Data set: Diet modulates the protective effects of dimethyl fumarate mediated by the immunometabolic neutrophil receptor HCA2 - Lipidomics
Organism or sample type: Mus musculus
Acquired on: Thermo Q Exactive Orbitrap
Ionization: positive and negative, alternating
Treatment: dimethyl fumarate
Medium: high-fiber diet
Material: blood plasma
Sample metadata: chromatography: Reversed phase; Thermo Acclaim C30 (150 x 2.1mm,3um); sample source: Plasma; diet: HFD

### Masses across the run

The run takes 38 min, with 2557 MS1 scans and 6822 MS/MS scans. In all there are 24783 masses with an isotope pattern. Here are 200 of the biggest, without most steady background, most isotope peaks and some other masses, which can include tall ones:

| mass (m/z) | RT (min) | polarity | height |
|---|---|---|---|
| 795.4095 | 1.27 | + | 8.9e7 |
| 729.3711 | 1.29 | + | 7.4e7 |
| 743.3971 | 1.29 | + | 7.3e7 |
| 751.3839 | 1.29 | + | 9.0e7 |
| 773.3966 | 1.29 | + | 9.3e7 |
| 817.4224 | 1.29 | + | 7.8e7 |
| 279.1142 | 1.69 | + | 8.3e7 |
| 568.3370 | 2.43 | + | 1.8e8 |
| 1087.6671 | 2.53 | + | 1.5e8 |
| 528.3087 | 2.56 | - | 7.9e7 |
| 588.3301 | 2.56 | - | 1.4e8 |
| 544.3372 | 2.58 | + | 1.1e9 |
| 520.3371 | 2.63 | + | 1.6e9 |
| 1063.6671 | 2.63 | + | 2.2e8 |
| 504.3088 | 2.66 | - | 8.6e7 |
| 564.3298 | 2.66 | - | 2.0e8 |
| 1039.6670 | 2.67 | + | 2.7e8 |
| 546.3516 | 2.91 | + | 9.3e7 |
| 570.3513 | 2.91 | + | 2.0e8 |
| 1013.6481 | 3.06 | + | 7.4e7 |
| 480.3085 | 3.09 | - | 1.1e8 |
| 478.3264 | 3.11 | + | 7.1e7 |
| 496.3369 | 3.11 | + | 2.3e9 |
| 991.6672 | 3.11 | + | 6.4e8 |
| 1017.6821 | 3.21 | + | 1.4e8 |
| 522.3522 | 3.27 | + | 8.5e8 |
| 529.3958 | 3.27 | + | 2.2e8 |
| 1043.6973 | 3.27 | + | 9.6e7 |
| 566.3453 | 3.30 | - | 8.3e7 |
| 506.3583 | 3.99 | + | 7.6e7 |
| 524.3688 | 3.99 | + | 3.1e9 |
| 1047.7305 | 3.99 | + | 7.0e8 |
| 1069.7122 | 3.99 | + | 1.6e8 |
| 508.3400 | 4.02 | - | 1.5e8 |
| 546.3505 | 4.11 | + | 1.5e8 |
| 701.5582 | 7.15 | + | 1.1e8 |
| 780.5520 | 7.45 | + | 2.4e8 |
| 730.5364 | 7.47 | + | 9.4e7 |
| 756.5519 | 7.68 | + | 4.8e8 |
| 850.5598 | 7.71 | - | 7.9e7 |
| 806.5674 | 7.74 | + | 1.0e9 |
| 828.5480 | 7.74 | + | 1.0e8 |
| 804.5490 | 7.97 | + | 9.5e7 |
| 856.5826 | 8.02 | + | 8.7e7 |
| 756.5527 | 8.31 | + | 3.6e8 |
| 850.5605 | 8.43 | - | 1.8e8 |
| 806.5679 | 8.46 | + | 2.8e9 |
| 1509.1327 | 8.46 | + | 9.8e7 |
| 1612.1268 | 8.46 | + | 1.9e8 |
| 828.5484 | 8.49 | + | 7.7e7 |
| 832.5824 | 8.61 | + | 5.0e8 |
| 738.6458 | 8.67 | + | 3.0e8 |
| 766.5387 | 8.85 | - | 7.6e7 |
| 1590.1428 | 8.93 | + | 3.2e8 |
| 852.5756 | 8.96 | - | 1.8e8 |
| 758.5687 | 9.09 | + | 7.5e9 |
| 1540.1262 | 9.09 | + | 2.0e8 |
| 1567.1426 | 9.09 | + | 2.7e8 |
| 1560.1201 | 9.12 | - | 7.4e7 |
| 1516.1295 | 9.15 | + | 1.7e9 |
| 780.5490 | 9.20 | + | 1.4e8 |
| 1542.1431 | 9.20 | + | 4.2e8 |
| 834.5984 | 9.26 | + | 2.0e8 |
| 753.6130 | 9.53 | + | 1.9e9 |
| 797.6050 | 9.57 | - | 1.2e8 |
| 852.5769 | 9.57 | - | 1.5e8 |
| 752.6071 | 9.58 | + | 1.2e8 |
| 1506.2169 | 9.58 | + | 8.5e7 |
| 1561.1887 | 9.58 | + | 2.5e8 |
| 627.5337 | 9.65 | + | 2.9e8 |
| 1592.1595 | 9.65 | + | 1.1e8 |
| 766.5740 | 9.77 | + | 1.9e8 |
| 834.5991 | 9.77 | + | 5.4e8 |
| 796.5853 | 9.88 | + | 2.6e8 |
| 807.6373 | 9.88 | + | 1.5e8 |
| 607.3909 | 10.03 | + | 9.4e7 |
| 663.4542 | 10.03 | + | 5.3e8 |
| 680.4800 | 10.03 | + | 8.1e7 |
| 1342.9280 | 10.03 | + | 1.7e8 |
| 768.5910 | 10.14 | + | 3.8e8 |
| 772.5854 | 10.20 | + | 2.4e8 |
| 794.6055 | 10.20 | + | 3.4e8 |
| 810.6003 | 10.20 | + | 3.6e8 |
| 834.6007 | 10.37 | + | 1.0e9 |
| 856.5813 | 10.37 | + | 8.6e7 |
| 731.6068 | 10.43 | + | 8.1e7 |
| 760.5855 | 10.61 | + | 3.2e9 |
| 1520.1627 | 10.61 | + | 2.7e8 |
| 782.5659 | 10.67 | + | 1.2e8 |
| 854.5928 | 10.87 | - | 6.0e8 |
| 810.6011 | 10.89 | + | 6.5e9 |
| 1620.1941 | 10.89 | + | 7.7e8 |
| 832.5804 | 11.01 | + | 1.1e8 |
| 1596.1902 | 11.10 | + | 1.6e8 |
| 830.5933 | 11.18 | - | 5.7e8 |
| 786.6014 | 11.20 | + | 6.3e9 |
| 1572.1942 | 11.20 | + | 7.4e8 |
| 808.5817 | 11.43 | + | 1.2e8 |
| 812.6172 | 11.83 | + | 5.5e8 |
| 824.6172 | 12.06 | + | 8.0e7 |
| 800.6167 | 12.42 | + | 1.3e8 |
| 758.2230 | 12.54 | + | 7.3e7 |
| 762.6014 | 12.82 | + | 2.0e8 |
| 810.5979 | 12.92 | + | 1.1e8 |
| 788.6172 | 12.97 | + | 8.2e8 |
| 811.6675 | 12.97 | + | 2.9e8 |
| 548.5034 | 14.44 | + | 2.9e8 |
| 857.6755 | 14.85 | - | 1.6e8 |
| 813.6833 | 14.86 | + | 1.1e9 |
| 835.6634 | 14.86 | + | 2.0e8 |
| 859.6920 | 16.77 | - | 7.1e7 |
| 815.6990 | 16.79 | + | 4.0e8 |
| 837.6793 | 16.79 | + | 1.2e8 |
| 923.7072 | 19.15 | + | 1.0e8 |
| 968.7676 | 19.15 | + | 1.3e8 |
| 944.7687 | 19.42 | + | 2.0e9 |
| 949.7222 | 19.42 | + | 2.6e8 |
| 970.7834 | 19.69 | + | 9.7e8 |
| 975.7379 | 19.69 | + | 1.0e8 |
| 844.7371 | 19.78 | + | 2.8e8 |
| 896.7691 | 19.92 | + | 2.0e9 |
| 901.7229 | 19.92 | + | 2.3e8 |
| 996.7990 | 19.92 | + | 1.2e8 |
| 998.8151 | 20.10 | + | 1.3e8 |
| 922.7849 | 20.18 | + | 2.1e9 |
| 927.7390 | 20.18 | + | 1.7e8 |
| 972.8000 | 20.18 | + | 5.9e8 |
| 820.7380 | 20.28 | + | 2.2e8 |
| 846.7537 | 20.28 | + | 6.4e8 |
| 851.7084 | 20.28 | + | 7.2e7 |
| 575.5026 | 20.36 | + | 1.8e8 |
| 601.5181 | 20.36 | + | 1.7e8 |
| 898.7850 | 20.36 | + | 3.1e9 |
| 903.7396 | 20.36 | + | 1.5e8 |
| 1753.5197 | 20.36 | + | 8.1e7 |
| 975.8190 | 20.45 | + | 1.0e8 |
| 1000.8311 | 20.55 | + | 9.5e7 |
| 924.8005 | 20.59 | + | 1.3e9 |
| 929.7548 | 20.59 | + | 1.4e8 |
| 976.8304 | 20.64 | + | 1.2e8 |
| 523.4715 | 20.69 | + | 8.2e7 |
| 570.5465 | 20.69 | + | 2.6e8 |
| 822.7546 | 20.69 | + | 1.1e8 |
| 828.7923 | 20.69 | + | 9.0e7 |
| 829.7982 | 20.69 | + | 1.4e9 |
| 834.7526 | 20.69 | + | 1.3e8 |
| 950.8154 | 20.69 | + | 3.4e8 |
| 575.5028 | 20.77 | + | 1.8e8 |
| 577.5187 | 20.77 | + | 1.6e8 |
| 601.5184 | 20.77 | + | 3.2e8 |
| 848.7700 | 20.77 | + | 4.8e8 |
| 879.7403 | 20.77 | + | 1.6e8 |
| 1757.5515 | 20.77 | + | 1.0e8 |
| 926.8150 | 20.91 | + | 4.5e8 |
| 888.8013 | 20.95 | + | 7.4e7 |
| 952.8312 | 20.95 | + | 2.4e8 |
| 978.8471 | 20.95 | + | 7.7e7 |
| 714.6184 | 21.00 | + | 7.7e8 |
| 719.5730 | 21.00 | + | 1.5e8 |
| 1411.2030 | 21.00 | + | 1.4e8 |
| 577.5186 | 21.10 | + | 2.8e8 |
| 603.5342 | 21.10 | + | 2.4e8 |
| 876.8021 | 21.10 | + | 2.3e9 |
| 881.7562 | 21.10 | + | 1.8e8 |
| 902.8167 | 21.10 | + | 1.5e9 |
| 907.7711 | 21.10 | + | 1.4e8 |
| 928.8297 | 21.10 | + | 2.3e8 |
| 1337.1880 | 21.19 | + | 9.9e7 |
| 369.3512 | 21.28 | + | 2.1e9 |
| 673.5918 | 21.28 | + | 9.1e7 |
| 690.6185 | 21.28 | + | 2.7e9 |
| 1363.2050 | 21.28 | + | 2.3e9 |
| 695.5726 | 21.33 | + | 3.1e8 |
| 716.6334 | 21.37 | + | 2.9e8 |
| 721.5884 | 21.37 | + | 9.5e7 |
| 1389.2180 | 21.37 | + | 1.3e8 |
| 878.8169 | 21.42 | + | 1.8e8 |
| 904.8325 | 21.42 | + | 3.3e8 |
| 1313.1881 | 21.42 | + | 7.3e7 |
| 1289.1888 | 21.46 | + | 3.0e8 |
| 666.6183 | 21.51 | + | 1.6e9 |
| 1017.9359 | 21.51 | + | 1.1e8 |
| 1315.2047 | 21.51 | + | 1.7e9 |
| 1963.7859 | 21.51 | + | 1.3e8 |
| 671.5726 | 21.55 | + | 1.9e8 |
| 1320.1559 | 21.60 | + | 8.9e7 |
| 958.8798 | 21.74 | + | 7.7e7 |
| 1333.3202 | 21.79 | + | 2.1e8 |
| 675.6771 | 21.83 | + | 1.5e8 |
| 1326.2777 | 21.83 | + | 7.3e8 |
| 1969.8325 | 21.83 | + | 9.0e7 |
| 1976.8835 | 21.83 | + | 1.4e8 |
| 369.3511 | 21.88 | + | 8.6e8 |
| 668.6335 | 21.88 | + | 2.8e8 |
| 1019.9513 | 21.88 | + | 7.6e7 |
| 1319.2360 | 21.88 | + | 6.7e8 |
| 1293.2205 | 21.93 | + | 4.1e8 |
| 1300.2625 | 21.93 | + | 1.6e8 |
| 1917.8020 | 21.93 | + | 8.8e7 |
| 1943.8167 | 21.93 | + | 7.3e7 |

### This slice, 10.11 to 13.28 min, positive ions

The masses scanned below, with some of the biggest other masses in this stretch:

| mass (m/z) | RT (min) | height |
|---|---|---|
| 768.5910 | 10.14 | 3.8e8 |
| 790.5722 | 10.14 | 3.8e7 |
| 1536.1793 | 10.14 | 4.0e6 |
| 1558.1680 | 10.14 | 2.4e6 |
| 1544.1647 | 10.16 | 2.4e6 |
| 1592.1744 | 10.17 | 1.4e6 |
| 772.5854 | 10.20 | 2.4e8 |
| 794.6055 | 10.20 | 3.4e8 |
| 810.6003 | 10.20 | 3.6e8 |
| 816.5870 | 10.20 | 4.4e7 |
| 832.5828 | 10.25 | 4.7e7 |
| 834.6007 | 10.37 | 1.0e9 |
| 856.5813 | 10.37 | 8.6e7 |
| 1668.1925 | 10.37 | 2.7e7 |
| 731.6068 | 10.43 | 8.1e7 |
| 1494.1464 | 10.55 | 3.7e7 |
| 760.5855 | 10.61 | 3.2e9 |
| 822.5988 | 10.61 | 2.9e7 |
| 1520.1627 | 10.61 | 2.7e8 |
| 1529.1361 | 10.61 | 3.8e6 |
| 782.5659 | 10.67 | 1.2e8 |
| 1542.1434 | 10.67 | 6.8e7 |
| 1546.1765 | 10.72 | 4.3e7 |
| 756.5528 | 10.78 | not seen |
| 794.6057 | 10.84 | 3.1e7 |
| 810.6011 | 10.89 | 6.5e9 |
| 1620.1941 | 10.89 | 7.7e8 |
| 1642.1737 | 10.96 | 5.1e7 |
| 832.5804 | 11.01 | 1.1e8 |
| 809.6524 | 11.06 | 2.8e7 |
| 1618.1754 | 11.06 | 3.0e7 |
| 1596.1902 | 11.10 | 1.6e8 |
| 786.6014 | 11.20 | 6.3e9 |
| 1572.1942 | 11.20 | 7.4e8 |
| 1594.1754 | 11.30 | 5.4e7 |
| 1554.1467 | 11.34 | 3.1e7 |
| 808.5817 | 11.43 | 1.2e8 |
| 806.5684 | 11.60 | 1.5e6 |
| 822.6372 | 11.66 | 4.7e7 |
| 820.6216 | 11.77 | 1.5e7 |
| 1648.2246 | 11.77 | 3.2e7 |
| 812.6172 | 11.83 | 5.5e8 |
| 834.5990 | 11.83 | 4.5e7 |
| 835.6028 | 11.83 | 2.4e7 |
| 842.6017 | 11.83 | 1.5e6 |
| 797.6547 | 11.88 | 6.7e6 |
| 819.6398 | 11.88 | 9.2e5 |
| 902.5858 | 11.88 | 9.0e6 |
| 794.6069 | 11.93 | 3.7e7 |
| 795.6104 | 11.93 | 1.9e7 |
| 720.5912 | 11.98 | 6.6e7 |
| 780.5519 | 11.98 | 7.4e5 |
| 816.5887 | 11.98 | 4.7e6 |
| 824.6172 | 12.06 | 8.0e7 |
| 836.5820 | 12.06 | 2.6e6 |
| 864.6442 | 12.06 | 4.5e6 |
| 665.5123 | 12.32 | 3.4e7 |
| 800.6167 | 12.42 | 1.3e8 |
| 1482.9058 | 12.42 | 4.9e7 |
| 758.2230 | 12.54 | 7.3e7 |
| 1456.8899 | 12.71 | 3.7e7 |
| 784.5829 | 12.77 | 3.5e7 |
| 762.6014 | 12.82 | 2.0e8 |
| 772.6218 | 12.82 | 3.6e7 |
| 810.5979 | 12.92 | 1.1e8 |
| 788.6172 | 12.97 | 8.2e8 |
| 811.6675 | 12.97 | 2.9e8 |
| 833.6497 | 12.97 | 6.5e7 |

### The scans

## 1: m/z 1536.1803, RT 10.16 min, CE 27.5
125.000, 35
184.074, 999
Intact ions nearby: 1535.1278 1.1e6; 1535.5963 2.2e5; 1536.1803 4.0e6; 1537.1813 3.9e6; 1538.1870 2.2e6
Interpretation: Probably PC O-36:4, C44H82NO7P, as [2M+H]+. Another ion of the same compound would help confirm this.

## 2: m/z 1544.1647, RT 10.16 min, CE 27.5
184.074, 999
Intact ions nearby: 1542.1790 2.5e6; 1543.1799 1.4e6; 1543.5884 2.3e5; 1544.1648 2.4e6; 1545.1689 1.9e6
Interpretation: Tentative composition C86H165N2O16P2+.

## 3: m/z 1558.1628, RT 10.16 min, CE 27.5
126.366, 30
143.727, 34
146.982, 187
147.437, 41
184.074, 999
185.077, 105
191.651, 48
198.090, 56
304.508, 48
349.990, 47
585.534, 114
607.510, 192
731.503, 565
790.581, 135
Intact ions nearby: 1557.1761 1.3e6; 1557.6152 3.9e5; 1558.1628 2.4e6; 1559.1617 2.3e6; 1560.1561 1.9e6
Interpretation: A weak lead: PC O-36:4, C44H82NO7P, [2M+Na]+. Another ion of the same compound would help confirm this.

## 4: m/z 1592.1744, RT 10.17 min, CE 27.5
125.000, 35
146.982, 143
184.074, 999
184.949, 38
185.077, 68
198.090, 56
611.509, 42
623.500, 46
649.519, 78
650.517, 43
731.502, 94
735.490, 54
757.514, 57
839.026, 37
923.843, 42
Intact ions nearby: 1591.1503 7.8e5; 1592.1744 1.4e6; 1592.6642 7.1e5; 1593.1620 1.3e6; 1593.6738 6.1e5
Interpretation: Tentative composition C90H165N2O16P2+.

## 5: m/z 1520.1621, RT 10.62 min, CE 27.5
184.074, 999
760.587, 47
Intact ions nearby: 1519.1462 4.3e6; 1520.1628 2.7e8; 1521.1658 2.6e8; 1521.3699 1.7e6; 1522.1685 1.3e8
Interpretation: Probably PC 34:1, C42H82NO8P, as [2M+H]+. Another ion of the same compound would help confirm this.

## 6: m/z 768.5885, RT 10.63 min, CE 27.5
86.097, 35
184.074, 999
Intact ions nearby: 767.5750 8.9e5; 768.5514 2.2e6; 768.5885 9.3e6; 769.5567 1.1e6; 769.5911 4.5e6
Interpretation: This mass peaks at the same time as that of scan 1, and the two masses fit one molecule, C44H82NO7P, as [2M+H]+ there and [M+H]+ here. Level 3: PC O-36:4 | C44H82NO7P | [M+H]+.

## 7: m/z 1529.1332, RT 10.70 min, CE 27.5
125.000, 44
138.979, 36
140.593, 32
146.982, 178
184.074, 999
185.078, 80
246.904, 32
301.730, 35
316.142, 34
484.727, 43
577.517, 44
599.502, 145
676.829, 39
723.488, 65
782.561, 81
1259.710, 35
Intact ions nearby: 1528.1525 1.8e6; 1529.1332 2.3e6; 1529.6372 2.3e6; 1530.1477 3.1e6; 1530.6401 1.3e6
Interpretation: Tentative composition C84H160N3O16P2+. Class: Glycerophospholipids. Another ion of the same compound would help confirm this.

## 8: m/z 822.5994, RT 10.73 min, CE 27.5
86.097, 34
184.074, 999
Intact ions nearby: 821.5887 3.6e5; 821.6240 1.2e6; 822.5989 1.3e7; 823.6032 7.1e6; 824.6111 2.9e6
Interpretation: Tentative composition C47H85NO8P+.

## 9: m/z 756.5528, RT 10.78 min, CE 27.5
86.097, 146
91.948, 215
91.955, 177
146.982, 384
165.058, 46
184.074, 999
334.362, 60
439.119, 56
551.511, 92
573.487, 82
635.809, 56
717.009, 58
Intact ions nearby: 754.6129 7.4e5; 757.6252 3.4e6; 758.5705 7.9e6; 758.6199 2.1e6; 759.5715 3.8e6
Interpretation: Likely formula C42H78NO8P ([M+H]+, ion C42H79NO8P+).

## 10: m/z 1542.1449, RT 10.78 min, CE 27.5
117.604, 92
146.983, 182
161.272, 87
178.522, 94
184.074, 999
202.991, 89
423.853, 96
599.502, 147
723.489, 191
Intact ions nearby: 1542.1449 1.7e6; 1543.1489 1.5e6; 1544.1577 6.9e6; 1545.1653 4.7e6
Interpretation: Comes out with scan 5, and together they fit one molecule, C42H82NO8P, as [2M+H]+ there and [2M+Na]+ here. A weak lead: PC 34:1, C42H82NO8P, [2M+Na]+. Another ion of the same compound would help confirm this.

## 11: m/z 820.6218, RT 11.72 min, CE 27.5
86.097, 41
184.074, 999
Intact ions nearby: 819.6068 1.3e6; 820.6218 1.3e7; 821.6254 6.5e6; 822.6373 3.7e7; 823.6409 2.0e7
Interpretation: Lipid: PC O-40:6 (C48H86NO7P, [M+H]+).

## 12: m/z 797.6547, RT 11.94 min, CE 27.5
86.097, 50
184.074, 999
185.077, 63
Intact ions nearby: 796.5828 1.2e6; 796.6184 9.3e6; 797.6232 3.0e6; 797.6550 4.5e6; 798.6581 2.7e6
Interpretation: [M+H]+ of SM 41:3;O2, C46H89N2O6P.

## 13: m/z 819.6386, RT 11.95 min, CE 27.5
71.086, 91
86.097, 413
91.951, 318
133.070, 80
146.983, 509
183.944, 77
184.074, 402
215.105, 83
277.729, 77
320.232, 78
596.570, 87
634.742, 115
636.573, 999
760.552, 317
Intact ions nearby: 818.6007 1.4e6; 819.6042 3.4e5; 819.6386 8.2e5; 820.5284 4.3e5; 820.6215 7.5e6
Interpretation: Comes out with scan 12, and the two masses fit one molecule, C46H89N2O6P, as [M+H]+ there and [M+Na]+ here. [M+Na]+ of SM 41:3;O2, C46H89N2O6P. Another ion of the same compound would help confirm this.

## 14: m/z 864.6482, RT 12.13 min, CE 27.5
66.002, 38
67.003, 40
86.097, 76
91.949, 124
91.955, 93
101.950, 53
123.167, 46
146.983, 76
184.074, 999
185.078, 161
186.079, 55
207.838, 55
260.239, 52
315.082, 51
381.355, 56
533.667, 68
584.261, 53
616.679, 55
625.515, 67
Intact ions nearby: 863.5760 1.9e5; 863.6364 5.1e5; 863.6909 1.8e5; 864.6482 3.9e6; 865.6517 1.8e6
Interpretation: Likely formula C50H90NO8P ([M+H]+, ion C50H91NO8P+).

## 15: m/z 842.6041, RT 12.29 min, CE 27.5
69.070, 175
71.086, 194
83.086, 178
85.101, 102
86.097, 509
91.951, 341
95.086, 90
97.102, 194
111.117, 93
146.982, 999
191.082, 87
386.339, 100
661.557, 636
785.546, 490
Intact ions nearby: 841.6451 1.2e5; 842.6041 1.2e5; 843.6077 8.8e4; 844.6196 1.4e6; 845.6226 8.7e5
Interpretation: This mass peaks at the same time as that of scan 11, and together they fit one molecule, C48H86NO7P, as [M+H]+ there and [M+Na]+ here. A weak lead: PC O-40:6, C48H86NO7P, [M+Na]+. Another ion of the same compound would help confirm this.

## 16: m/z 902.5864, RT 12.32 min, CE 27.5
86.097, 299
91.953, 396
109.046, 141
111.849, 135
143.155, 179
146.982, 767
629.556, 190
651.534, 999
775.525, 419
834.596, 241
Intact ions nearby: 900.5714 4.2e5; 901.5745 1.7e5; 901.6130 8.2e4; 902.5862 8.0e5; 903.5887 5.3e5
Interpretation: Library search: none. No confident formula. Low-mass fragments fit 143.155 C8H19N2+, 86.097 C5H12N+. Commonly read as 86.097 (leucine or isoleucine immonium), though other structures fit.

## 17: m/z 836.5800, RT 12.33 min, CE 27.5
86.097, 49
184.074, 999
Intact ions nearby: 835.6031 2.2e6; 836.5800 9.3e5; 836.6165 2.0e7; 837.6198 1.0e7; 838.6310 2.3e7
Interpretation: Tentative composition C47H83NO9P+. The spectrum may be mixed.

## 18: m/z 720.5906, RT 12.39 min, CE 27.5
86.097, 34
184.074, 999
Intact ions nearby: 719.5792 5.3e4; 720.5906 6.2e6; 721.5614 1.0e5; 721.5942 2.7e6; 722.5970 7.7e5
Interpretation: Probably PC O-32:0, C40H82NO7P, as [M+H]+.

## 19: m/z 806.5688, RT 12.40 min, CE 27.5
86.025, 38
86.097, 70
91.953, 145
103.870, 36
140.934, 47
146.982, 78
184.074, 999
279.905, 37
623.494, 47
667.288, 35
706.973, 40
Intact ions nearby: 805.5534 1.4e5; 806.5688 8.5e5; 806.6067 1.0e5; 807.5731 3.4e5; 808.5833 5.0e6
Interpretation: Likely formula C46H80NO8P ([M+H]+, ion C46H81NO8P+).

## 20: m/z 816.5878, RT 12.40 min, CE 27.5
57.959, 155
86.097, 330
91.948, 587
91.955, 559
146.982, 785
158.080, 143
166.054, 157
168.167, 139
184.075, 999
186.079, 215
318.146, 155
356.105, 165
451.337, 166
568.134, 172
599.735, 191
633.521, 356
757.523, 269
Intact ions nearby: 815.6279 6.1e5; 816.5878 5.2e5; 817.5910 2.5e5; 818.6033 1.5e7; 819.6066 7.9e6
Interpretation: Tentative composition C46H84NNaO7P+. Another ion of the same compound would help confirm this.

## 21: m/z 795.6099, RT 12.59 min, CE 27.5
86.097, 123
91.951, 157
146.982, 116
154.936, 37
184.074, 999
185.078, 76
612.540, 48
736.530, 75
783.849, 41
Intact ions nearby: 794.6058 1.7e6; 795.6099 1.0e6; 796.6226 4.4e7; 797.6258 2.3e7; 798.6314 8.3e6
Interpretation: Probably PC O-38:5, C46H84NO7P, as [M+H]+. What was isolated is the M+1 isotope of that ion.

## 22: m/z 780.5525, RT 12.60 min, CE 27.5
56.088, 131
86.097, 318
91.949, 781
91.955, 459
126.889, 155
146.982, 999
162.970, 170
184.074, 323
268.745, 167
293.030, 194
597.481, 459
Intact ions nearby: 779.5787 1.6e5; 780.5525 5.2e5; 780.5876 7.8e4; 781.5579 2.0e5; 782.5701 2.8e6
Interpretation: Tentative composition C44H79NO8P+. Much of the strong signal is not assigned to this ion.

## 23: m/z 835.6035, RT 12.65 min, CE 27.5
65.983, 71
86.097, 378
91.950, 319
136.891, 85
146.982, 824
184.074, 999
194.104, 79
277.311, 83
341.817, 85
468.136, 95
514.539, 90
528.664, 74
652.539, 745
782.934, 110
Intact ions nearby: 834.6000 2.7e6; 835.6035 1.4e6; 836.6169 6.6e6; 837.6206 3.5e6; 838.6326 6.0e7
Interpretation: Probably PC 40:6, C48H84NO8P, as [M+H]+. What was isolated is the M+1 isotope of that ion.

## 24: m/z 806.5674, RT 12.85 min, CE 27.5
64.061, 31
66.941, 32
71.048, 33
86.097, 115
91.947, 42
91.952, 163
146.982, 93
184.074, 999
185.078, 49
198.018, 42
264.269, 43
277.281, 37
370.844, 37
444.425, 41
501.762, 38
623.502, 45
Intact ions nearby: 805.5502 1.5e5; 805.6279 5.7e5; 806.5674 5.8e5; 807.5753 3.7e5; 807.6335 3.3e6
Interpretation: [M+H]+ of PC 38:6, C46H80NO8P.

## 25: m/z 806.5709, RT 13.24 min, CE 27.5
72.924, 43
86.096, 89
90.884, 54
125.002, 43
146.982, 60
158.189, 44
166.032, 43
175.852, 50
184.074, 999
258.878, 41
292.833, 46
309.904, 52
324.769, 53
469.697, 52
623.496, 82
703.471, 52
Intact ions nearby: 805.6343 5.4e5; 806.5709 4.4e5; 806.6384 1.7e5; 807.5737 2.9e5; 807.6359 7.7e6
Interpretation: [M+H]+ of PC 38:6, C46H80NO8P.

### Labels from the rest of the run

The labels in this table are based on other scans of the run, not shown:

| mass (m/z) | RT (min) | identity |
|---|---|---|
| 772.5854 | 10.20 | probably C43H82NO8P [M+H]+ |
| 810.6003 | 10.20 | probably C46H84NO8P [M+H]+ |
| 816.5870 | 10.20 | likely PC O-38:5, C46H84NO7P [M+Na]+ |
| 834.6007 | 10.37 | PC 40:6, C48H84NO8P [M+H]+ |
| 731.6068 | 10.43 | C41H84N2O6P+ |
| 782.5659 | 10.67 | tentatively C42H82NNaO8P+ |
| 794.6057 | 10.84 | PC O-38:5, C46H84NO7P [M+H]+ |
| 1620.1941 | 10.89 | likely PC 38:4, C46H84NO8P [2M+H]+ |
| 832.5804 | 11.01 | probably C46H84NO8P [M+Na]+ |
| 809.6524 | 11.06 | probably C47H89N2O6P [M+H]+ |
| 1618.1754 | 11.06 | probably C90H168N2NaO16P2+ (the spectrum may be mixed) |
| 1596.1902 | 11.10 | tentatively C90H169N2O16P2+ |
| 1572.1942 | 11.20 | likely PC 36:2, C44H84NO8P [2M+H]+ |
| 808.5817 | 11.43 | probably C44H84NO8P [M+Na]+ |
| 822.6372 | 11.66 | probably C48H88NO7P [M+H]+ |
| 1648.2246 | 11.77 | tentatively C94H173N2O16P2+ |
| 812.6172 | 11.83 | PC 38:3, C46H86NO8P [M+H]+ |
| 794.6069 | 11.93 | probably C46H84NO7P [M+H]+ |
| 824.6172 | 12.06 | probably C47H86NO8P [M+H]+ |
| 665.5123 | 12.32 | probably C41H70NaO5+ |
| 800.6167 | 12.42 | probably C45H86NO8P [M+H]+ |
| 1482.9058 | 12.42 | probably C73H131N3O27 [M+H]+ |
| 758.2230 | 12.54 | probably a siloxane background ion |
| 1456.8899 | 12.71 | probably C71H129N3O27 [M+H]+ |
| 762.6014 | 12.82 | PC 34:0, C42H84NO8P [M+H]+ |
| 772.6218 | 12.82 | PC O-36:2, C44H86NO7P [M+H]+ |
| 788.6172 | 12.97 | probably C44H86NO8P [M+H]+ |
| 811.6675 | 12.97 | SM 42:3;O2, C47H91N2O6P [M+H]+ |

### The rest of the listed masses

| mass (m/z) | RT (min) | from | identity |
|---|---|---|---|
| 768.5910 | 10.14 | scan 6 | PC O-36:4, C44H82NO7P [M+H]+ |
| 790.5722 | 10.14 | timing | probably [M+Na]+ of the molecule that gives 768.5910 (PC O-36:4) |
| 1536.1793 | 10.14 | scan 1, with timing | probably [2M+H]+ of the molecule that gives 768.5910 (PC O-36:4) |
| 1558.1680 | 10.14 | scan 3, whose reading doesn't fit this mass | unknown |
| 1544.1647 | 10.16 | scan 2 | tentatively C86H165N2O16P2+ |
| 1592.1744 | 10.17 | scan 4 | tentatively C90H165N2O16P2+ |
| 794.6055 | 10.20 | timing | probably [M+H]+ of the molecule that gives 816.5870 (likely PC O-38:5) |
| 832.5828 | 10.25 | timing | probably [M+Na]+ of the molecule that gives 810.6003 (C46H84NO8P) |
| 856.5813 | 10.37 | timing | probably [M+Na]+ of the molecule that gives 834.6007 (PC 40:6) |
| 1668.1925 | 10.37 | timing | probably [2M+H]+ of the molecule that gives 834.6007 (PC 40:6) |
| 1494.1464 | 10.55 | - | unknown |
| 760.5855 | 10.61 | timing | probably [M+H]+ of the molecule that gives 1520.1627 (likely PC 34:1) |
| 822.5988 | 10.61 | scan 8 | tentatively C47H85NO8P+ |
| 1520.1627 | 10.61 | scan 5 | likely PC 34:1, C42H82NO8P [2M+H]+ |
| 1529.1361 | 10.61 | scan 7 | tentatively C84H160N3O16P2+ |
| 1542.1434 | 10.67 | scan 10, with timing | probably [2M+Na]+ of the molecule that gives 1520.1627 (likely PC 34:1) |
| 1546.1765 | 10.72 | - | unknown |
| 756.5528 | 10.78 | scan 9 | probably C42H78NO8P [M+H]+ (not in the survey scan, so doubtful) |
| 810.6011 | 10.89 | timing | probably [M+H]+ of the molecule that gives 1620.1941 (likely PC 38:4) |
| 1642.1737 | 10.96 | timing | probably [2M+Na]+ of the molecule that gives 1620.1941 (likely PC 38:4) |
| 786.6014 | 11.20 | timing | probably [M+H]+ of the molecule that gives 1572.1942 (likely PC 36:2) |
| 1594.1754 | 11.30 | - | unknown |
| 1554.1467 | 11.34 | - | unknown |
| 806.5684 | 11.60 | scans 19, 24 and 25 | PC 38:6, C46H80NO8P [M+H]+ |
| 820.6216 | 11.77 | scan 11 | PC O-40:6, C48H86NO7P [M+H]+ |
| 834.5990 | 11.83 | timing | probably [M+Na]+ of the molecule that gives 812.6172 (PC 38:3) |
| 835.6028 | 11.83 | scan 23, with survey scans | probably an isotope peak of 834.5990 |
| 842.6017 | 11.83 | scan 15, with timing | probably [M+Na]+ of the molecule that gives 820.6216 (PC O-40:6) |
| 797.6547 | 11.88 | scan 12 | SM 41:3;O2, C46H89N2O6P [M+H]+ |
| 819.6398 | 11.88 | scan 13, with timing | probably [M+Na]+ of the molecule that gives 797.6547 (SM 41:3;O2) |
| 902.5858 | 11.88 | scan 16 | unknown |
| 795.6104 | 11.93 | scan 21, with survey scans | probably an isotope peak of 794.6069 |
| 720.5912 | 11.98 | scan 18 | likely PC O-32:0, C40H82NO7P [M+H]+ |
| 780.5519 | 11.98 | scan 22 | tentatively C44H79NO8P+ (the spectrum may be mixed) |
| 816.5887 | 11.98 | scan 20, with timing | probably [M+Na]+ of the molecule that gives 794.6069 (C46H84NO7P) |
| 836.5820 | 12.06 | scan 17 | tentatively C47H83NO9P+ (the spectrum may be mixed) |
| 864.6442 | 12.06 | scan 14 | probably C50H90NO8P [M+H]+ |
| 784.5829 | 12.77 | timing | probably [M+Na]+ of the molecule that gives 762.6014 (PC 34:0) |
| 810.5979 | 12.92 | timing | probably [M+Na]+ of the molecule that gives 788.6172 (C44H86NO8P) |
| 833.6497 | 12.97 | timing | probably [M+Na]+ of the molecule that gives 811.6675 (SM 42:3;O2) |

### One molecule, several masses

- At 10.14 min, 3 masses probably come from one molecule, PC O-36:4 (C44H82NO7P): 768.5910 [M+H]+, 790.5722 [M+Na]+ and 1536.1793 [2M+H]+.
- At 10.20 min, 2 masses probably come from one molecule, likely PC O-38:5 (C46H84NO7P): 816.5870 [M+Na]+ and 794.6055 [M+H]+.
- At 10.20 min, 2 masses probably come from one molecule, C46H84NO8P: 810.6003 [M+H]+ and 832.5828 [M+Na]+.
- At 10.37 min, 3 masses probably come from one molecule, PC 40:6 (C48H84NO8P): 834.6007 [M+H]+, 856.5813 [M+Na]+ and 1668.1925 [2M+H]+.
- At 10.61 min, 3 masses probably come from one molecule, likely PC 34:1 (C42H82NO8P): 1520.1627 [2M+H]+, 760.5855 [M+H]+ and 1542.1434 [2M+Na]+.
- At 10.89 min, 3 masses probably come from one molecule, likely PC 38:4 (C46H84NO8P): 1620.1941 [2M+H]+, 810.6011 [M+H]+ and 1642.1737 [2M+Na]+.
- At 11.20 min, 2 masses probably come from one molecule, likely PC 36:2 (C44H84NO8P): 1572.1942 [2M+H]+ and 786.6014 [M+H]+.
- At 11.77 min, 2 masses probably come from one molecule, PC O-40:6 (C48H86NO7P): 820.6216 [M+H]+ and 842.6017 [M+Na]+.
- At 11.83 min, 2 masses probably come from one molecule, PC 38:3 (C46H86NO8P): 812.6172 [M+H]+ and 834.5990 [M+Na]+.
- At 11.88 min, 2 masses probably come from one molecule, SM 41:3;O2 (C46H89N2O6P): 797.6547 [M+H]+ and 819.6398 [M+Na]+.
- At 11.93 min, 2 masses probably come from one molecule, C46H84NO7P: 794.6069 [M+H]+ and 816.5887 [M+Na]+.
- At 12.82 min, 2 masses probably come from one molecule, PC 34:0 (C42H84NO8P): 762.6014 [M+H]+ and 784.5829 [M+Na]+.
- At 12.97 min, 2 masses probably come from one molecule, SM 42:3;O2 (C47H91N2O6P): 811.6675 [M+H]+ and 833.6497 [M+Na]+.
- At 12.97 min, 2 masses probably come from one molecule, C44H86NO8P: 788.6172 [M+H]+ and 810.5979 [M+Na]+.